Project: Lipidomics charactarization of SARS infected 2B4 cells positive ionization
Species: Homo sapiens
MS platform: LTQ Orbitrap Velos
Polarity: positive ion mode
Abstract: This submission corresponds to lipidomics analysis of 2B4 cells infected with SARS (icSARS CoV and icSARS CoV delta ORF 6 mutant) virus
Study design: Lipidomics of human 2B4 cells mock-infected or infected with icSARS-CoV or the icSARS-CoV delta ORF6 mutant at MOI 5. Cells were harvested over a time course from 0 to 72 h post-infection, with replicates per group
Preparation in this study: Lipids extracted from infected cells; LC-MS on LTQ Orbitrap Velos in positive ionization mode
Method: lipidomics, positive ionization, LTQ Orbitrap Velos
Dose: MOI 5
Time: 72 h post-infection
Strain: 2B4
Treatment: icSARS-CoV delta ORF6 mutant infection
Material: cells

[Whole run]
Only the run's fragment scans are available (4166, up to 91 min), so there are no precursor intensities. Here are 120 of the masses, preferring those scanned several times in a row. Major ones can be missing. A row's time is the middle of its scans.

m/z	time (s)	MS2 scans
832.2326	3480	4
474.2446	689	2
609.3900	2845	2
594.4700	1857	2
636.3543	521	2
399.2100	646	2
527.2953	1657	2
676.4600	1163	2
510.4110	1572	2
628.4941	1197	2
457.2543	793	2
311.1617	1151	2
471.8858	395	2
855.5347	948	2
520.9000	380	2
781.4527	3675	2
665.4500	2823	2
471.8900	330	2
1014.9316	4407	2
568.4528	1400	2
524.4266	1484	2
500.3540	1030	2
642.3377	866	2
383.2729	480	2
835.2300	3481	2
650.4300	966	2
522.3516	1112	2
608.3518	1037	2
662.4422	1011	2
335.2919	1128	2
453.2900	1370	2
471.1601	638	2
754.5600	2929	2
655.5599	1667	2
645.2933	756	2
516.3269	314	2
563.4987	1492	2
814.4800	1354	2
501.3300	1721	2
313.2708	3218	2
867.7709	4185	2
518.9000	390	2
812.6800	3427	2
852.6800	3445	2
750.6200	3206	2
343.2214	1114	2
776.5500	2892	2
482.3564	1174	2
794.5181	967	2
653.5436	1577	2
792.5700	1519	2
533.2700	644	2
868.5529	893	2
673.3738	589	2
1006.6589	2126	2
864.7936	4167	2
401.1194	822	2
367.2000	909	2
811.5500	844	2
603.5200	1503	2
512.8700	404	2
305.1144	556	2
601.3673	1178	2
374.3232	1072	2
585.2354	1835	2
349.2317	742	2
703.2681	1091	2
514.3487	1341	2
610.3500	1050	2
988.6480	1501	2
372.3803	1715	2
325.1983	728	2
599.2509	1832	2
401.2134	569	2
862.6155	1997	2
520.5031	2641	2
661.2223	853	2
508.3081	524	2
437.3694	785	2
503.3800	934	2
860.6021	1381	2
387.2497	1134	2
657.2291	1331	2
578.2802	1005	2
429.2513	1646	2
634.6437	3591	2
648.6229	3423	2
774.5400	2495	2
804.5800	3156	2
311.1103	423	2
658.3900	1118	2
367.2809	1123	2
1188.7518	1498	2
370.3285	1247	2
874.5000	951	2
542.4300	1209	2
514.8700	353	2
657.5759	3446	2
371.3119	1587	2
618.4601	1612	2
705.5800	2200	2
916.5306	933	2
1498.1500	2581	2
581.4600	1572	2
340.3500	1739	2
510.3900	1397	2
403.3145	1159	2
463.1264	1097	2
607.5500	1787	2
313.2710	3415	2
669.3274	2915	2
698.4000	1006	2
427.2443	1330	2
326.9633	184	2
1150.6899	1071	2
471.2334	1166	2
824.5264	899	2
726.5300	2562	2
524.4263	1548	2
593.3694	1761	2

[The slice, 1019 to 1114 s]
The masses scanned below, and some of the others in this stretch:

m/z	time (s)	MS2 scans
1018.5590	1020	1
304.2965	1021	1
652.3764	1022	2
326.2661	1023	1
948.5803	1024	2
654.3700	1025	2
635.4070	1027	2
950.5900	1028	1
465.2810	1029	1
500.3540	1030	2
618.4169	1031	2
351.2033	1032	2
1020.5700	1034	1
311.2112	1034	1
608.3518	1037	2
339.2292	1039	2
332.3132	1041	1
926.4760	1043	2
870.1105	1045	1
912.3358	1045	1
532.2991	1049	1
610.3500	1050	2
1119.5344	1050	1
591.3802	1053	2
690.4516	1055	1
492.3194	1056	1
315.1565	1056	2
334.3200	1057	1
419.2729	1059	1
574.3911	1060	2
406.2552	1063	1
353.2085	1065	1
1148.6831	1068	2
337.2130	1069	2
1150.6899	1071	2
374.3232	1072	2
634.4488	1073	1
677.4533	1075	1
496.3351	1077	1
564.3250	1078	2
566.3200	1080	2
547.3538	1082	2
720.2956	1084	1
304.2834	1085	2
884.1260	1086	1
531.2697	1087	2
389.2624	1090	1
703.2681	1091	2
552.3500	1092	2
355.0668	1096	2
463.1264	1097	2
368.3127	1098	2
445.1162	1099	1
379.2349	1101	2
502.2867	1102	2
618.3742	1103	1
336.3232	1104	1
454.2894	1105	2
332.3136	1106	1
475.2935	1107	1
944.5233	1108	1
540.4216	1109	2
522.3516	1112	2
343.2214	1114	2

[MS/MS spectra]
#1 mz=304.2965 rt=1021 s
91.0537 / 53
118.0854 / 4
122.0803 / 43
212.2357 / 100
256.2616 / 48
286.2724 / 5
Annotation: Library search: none. No confident formula. Fragments with one fitting formula: 91.0537 C7H7+.

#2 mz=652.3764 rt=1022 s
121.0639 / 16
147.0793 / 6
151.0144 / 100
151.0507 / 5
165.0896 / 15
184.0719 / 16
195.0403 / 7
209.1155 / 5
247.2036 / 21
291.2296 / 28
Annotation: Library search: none. Candidate ion formulas, none certain: C31H59NO11P+ 0.68. If C31H59NO11P+: assigned product ions: 291.2296 C19H31O2+, 247.2036 C17H27O+, 209.1155 C12H17O3+, 195.0403 C6H12O5P+, 184.0719 C5H15NO4P+, 165.0896 C10H13O2+, 151.0507 C5H12O3P+, 151.0144 C4H8O4P+, 147.0793 C10H11O+, 121.0639 C8H9O+.

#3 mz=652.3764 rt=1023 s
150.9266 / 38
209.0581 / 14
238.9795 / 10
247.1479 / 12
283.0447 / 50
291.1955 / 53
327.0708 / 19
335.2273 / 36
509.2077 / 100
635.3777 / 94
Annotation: Best ion formula, uncertain: C36H55NNaO8+.

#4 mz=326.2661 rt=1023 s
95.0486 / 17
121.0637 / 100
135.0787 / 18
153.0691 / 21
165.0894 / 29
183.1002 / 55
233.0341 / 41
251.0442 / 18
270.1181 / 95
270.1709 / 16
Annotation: Best ion formula, uncertain: C19H36NO3+.

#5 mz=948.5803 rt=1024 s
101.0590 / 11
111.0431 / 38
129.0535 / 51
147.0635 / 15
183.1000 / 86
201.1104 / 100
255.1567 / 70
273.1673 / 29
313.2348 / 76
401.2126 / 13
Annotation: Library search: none. No confident formula. Fragments with one fitting formula: 129.0535 C6H9O3+, 111.0431 C6H7O2+, 101.0590 C5H9O2+.

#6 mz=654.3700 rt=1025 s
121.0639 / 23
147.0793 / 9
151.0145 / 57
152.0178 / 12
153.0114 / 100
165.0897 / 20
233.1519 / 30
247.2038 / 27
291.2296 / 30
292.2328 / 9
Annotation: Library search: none. No confident formula. Fragments with one fitting formula: 121.0639 C8H9O+.

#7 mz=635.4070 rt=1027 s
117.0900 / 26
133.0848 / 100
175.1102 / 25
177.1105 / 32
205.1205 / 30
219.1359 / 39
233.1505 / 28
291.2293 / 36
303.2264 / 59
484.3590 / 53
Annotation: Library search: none. Candidate ion formulas, none certain: C31H59N2O11+ 0.09. Fragments with one fitting formula: 133.0848 C6H13O3+, 117.0900 C6H13O2+.

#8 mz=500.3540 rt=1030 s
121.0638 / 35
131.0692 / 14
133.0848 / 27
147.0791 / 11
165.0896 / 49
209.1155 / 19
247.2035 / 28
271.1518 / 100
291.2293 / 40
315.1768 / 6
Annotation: [M+NH4]+ of C27H46O7; a weak lead is CCCCCCCCCc1ccc(OCCOCCOCCOCCOCCC(=O)OC)cc1 or something close to it.
Ranked candidates for C27H46O7 [M+NH4]+: 0.41 CCCCCCCCCc1ccc(OCCOCCOCCOCCOCCC(=O)OC)cc1; 0.04 CCCCCCCCCc1ccc(OCCOCCOCCOCCOCCCC(=O)O)cc1; 0.55 not listed
Fragment ions: 315.1768 = C16H27O6+ (loss of C11H23NO); 291.2293 = C19H31O2+; 271.1518 = C14H23O5+; 247.2035 = C17H27O+; 209.1155 = C12H17O3+; 165.0896 = C10H13O2+; 147.0791 = C10H11O+; 131.0692 = C6H11O3+; 121.0638 = C8H9O+

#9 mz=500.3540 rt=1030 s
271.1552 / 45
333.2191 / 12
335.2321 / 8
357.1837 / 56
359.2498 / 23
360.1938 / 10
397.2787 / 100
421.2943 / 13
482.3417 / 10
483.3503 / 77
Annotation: Best ion formula, uncertain: C27H50NO7+.
Fragment ions: 483.3503 = C27H49NO6+•; 397.2787 = C22H39NO5+•; 271.1552 = C17H21NO2+•

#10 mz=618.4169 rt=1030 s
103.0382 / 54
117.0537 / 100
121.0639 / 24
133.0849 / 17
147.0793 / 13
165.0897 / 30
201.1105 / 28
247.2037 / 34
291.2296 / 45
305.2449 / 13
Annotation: [M+NH4]+ of C32H56O10; a weak lead is CCCCCCCCCc1ccc(OCCOCCOCCOCCOCCOCCOCCOCC(=O)OC)cc1 or something close to it.
Ranked candidates for C32H56O10 [M+NH4]+: 0.35 CCCCCCCCCc1ccc(OCCOCCOCCOCCOCCOCCOCCOCC(=O)OC)cc1; 0.23 CCCCCCCCCc1ccc(OCCOCCOCCOCCOCCOCCOCCOCCC(=O)O)cc1; 0.42 not listed
Fragment ions: 305.2449 = C20H33O2+; 291.2296 = C19H31O2+; 247.2037 = C17H27O+; 201.1105 = C10H17O4+; 165.0897 = C10H13O2+; 147.0793 = C10H11O+; 133.0849 = C6H13O3+; 121.0639 = C8H9O+; 117.0537 = C5H9O3+; 103.0382 = C4H7O3+

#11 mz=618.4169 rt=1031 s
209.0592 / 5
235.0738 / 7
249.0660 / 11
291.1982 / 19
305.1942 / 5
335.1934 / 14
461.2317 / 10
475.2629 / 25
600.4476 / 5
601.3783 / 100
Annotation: Best ion formula, uncertain: C32H60NO10+. This scan alone may not settle the call.

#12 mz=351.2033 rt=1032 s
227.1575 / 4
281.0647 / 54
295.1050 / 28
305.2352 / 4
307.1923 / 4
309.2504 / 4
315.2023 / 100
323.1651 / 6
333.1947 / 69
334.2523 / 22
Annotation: Best ion formula, uncertain: C22H27N2O2+. Some main peaks are unassigned, so the spectrum may be mixed.

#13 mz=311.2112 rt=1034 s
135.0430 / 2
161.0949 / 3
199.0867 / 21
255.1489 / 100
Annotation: C18H32O2P+; most likely C18H31O2P as [M+H]+. No structure assigned.
Ranked candidates for C18H31O2P [M+H]+: 0.15 CC(C)(C)c1cc(C(C)(C)C)c(OPO)c(C(C)(C)C)c1 (in silico); 0.85 not listed
Fragment ions: 255.1489 = C14H24O2P+ (loss of C4H8); 199.0867 = C10H16O2P+ (loss of C8H16)

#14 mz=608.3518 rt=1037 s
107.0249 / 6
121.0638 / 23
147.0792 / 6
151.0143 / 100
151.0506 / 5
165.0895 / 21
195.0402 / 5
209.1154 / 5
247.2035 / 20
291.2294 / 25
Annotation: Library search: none. Candidate ion formulas, none certain: C29H55NO10P+ 0.36. Fragments with one fitting formula: 121.0638 C8H9O+.

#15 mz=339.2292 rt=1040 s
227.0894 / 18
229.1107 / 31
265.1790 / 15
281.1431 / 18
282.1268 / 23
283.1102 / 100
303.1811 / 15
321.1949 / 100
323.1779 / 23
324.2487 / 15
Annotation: The ion is C23H31O2+. This scan alone may not settle the call. Some main peaks are unassigned, so the spectrum may be mixed.

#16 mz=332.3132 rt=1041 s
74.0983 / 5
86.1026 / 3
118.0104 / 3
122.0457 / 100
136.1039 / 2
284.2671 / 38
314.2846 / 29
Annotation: Best ion formula, uncertain: C19H42NO3+. This scan alone may not settle the call.

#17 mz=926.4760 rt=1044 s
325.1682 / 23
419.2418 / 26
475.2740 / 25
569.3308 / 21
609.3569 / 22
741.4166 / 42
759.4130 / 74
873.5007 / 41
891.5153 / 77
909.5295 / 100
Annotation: The ion is C57H68NO10+. This scan alone may not settle the call.

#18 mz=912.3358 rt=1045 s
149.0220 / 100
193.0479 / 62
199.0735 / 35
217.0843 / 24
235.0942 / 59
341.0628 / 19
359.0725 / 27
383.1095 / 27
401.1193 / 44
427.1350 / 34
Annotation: C49H54NO16+; most likely C49H50O16 as [M+NH4]+. No structure assigned.
Fragment ions: 427.1350 = C23H23O8+; 401.1193 = C21H21O8+; 383.1095 = C21H19O7+; 359.0725 = C18H15O8+; 341.0628 = C18H13O7+; 235.0942 = C13H15O4+; 217.0843 = C13H13O3+; 199.0735 = C13H11O2+; 193.0479 = C10H9O4+; 149.0220 = C8H5O3+

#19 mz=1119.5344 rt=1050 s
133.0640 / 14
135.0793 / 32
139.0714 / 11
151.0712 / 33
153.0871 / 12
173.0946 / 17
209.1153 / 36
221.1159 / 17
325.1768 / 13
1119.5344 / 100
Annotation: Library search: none. No confident formula. Fragments with one fitting formula: 135.0793 C9H11O+.

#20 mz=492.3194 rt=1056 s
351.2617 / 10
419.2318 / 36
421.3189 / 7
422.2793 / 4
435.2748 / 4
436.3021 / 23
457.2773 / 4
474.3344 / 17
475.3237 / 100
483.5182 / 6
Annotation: Best ion formula, uncertain: C28H47NO4P+. This scan alone may not settle the call.

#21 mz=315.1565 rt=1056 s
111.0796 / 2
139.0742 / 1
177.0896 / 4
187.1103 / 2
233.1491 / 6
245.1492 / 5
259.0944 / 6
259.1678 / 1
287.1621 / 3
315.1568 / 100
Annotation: Best ion formula, uncertain: C19H23O4+. This scan alone may not settle the call.
Fragment ions: 315.1568 = C19H23O4+ (precursor); 287.1621 = C18H23O3+ (loss of CO); 259.1678 = C17H23O2+ (loss of C2O2); 259.0944 = C15H15O4+ (loss of C4H8); 187.1103 = C13H15O+ (loss of C6H8O3); 177.0896 = C11H13O2+ (loss of C8H10O2); 139.0742 = C8H11O2+ (loss of C11H12O2); 111.0796 = C7H11O+

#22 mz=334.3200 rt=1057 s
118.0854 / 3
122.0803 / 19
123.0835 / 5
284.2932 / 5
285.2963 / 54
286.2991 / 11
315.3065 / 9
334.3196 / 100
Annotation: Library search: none. No confident formula. Fragments with one fitting formula: 122.0803 C4H12NO3+, 118.0854 C5H12NO2+.

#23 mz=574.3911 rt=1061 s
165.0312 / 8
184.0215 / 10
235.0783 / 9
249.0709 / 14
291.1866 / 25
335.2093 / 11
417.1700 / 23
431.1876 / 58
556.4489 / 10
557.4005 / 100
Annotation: The ion is C30H56NO9+. This scan alone may not settle the call. Some main peaks are unassigned, so the spectrum may be mixed.

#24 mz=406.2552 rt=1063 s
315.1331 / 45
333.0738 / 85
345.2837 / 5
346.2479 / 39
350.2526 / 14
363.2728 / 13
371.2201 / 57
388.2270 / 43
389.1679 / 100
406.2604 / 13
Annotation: Best ion formula, uncertain: C23H36NO5+. This scan alone may not settle the call. Some main peaks are unassigned, so the spectrum may be mixed.

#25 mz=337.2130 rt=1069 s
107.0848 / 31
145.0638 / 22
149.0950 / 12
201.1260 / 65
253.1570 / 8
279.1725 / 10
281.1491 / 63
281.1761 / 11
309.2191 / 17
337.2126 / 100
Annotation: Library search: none. No confident formula. Neutral losses: CO to 309.2191. Fragments with one fitting formula: 149.0950 C10H13O+, 107.0848 C8H11+.

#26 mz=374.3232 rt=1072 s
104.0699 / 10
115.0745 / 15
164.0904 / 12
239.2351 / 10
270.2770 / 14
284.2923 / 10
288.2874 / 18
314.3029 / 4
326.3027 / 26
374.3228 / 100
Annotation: Best ion formula, uncertain: C21H44NO4+.
Fragment ions: 374.3228 = C21H44NO4+ (precursor); 326.3027 = C20H40NO2+ (loss of CH4O2); 314.3029 = C19H40NO2+ (loss of C2H4O2); 288.2874 = C17H38NO2+ (loss of C4H6O2); 284.2923 = C18H38NO+ (loss of C3H6O3); 270.2770 = C17H36NO+ (loss of C4H8O3); 239.2351 = C16H31O+ (loss of C5H13NO3); 164.0904 = C6H14NO4+; 115.0745 = C6H11O2+; 104.0699 = C4H10NO2+

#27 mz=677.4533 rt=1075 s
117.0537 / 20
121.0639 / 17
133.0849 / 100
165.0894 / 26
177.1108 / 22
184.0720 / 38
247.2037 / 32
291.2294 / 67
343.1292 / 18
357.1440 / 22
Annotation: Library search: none. Candidate ion formulas, none certain: C37H66NaO9+ 0.18. Fragments with one fitting formula: 133.0849 C6H13O3+, 121.0639 C8H9O+, 117.0537 C5H9O3+.

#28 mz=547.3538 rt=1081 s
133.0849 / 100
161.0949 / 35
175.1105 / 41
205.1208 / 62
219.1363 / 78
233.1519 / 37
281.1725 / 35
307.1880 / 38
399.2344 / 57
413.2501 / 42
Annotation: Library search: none. Candidate ion formulas, none certain: C27H51N2O9+ 0.40. Fragments with one fitting formula: 133.0849 C6H13O3+.

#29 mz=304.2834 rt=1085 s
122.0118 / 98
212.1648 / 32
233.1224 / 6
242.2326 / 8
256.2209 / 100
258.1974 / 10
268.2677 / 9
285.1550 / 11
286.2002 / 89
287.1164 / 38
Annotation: Best ion formula, uncertain: C17H38NO3+. This scan alone may not settle the call.

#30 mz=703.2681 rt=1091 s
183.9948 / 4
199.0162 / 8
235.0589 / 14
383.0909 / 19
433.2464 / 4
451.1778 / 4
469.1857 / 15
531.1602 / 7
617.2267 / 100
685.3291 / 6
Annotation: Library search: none. Candidate ion formulas, none certain: C37H43ClF3N2O6+ 0.84. The first would be C37H42ClF3N2O6 as [M+H]+.

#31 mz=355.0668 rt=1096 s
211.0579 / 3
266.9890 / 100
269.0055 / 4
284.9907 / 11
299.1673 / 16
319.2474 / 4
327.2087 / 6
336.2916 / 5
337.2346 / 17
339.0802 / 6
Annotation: Likely siloxane background ion. This scan alone may not settle the call.

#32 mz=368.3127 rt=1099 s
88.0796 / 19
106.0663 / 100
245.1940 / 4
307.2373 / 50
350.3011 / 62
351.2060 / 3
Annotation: The ion is C22H42NO3+. This scan alone may not settle the call.

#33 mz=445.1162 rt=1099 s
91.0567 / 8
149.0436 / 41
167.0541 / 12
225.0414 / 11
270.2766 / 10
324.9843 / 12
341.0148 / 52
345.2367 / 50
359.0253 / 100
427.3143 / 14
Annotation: Likely siloxane background ion.

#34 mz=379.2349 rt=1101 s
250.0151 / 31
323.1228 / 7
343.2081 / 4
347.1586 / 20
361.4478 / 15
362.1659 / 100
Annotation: Best ion formula, uncertain: C24H31N2O2+. This scan alone may not settle the call. Some main peaks are unassigned, so the spectrum may be mixed.

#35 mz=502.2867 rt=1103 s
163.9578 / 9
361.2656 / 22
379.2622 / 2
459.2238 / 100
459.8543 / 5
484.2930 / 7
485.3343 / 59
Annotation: The ion is C23H46NNaO7P+. This scan alone may not settle the call. Some main peaks are unassigned, so the spectrum may be mixed.

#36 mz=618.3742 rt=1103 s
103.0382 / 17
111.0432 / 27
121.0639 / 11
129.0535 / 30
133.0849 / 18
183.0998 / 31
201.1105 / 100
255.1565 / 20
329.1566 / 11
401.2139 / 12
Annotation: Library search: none. No confident formula. Fragments with one fitting formula: 133.0849 C6H13O3+, 129.0535 C6H9O3+, 121.0639 C8H9O+, 111.0432 C6H7O2+, 103.0382 C4H7O3+.

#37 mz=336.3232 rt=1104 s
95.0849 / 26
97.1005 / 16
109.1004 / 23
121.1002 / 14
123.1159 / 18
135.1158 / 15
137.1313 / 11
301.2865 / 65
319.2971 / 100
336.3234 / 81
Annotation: The ion is C22H42NO+.
Fragment ions: 336.3234 = C22H42NO+ (precursor); 319.2971 = C22H39O+ (loss of NH3); 301.2865 = C22H37+ (loss of H2O + NH3); 137.1313 = C10H17+ (loss of C12H25NO); 135.1158 = C10H15+; 123.1159 = C9H15+; 121.1002 = C9H13+; 109.1004 = C8H13+; 97.1005 = C7H13+; 95.0849 = C7H11+

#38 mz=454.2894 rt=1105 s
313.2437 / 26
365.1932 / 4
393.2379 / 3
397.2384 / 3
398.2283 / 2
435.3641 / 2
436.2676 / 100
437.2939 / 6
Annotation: The ion is C21H45NO7P+. This scan alone may not settle the call. Some main peaks are unassigned, so the spectrum may be mixed.

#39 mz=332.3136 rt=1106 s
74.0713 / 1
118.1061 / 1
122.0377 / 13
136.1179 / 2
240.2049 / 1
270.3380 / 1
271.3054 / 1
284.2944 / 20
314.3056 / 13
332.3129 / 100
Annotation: Best ion formula, uncertain: C19H42NO3+.

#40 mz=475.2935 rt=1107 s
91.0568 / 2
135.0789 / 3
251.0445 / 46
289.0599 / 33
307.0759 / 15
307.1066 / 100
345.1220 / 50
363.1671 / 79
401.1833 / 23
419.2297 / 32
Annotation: Best ion formula, uncertain: C28H44O4P+. This spectrum alone may not be enough to confirm it. Some main peaks are unassigned, so the spectrum may be mixed.

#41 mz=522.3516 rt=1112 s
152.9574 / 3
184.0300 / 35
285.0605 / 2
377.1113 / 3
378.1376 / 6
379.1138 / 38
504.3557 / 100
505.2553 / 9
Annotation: The ion is C26H53NO7P+. This scan alone may not settle the call. Some main peaks are unassigned, so the spectrum may be mixed.

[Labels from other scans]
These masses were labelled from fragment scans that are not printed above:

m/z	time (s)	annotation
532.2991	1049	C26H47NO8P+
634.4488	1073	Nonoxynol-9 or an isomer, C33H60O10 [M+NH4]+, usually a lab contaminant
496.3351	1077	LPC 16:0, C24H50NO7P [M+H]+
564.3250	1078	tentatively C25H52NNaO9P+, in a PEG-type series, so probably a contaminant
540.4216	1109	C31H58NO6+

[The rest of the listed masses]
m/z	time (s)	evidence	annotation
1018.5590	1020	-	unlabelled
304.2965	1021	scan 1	unlabelled
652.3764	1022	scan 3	tentatively C36H55NNaO8+, in a PEG-type series, so probably a contaminant
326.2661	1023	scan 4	tentatively C19H36NO3+, in a PEG-type series, so probably a contaminant
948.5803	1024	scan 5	unlabelled
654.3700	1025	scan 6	unlabelled
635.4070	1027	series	probably a PEG-type polymer or detergent, in a series with steps of C2H4O
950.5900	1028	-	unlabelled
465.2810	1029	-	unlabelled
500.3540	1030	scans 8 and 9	tentatively CCCCCCCCCc1ccc(OCCOCCOCCOCCOCCC(=O)OC)cc1 or an isomer, C27H46O7 [M+NH4]+, usually a lab contaminant
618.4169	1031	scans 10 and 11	tentatively CCCCCCCCCc1ccc(OCCOCCOCCOCCOCCOCCOCCOCC(=O)OC)cc1 or an isomer, C32H56O10 [M+NH4]+, usually a lab contaminant
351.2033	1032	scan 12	tentatively C22H27N2O2+ (the spectrum may be mixed)
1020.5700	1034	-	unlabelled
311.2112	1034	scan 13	probably C18H31O2P [M+H]+
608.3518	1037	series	probably a PEG-type polymer or detergent, in a series with steps of C2H4O
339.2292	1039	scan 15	probably C23H31O2+ (the spectrum may be mixed)
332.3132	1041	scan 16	tentatively C19H42NO3+
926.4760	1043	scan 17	probably C57H68NO10+
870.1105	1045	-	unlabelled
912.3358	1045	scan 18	probably C49H50O16 [M+NH4]+
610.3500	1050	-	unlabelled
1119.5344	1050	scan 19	unlabelled
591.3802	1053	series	probably a PEG-type polymer or detergent, in a series with steps of C2H4O
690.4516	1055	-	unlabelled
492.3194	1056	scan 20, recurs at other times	tentatively C28H47NO4P+ (perhaps background, or a peak's tail)
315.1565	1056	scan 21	tentatively C19H23O4+
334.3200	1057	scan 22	unlabelled
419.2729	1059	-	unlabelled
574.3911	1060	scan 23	probably C30H56NO9+ (the spectrum may be mixed)
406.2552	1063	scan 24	tentatively C23H36NO5+ (the spectrum may be mixed)
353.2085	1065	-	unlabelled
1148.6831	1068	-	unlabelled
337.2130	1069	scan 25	unlabelled
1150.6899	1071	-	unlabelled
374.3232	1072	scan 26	tentatively C21H44NO4+
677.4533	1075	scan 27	unlabelled
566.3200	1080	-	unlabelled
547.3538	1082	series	probably a PEG-type polymer or detergent, in a series with steps of C2H4O
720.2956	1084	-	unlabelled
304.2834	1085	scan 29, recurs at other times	tentatively C17H38NO3+ (perhaps background, or a peak's tail)
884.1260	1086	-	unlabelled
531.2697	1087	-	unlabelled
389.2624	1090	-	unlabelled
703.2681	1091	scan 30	unlabelled
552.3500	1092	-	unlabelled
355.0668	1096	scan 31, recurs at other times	probably a siloxane background ion (perhaps background, or a peak's tail)
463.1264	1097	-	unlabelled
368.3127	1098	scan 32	probably C22H42NO3+
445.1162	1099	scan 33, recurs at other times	probably a siloxane background ion (perhaps background, or a peak's tail)
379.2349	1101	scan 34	tentatively C24H31N2O2+ (the spectrum may be mixed)
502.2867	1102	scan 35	probably C23H46NNaO7P+ (the spectrum may be mixed)
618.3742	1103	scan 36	unlabelled
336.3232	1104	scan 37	C22H42NO+
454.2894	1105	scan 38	probably C21H45NO7P+ (the spectrum may be mixed)
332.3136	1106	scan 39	tentatively C19H42NO3+
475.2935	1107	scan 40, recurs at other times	tentatively C28H44O4P+ (the spectrum may be mixed) (perhaps background, or a peak's tail)
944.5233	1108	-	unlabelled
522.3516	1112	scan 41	probably C26H53NO7P+ (the spectrum may be mixed)
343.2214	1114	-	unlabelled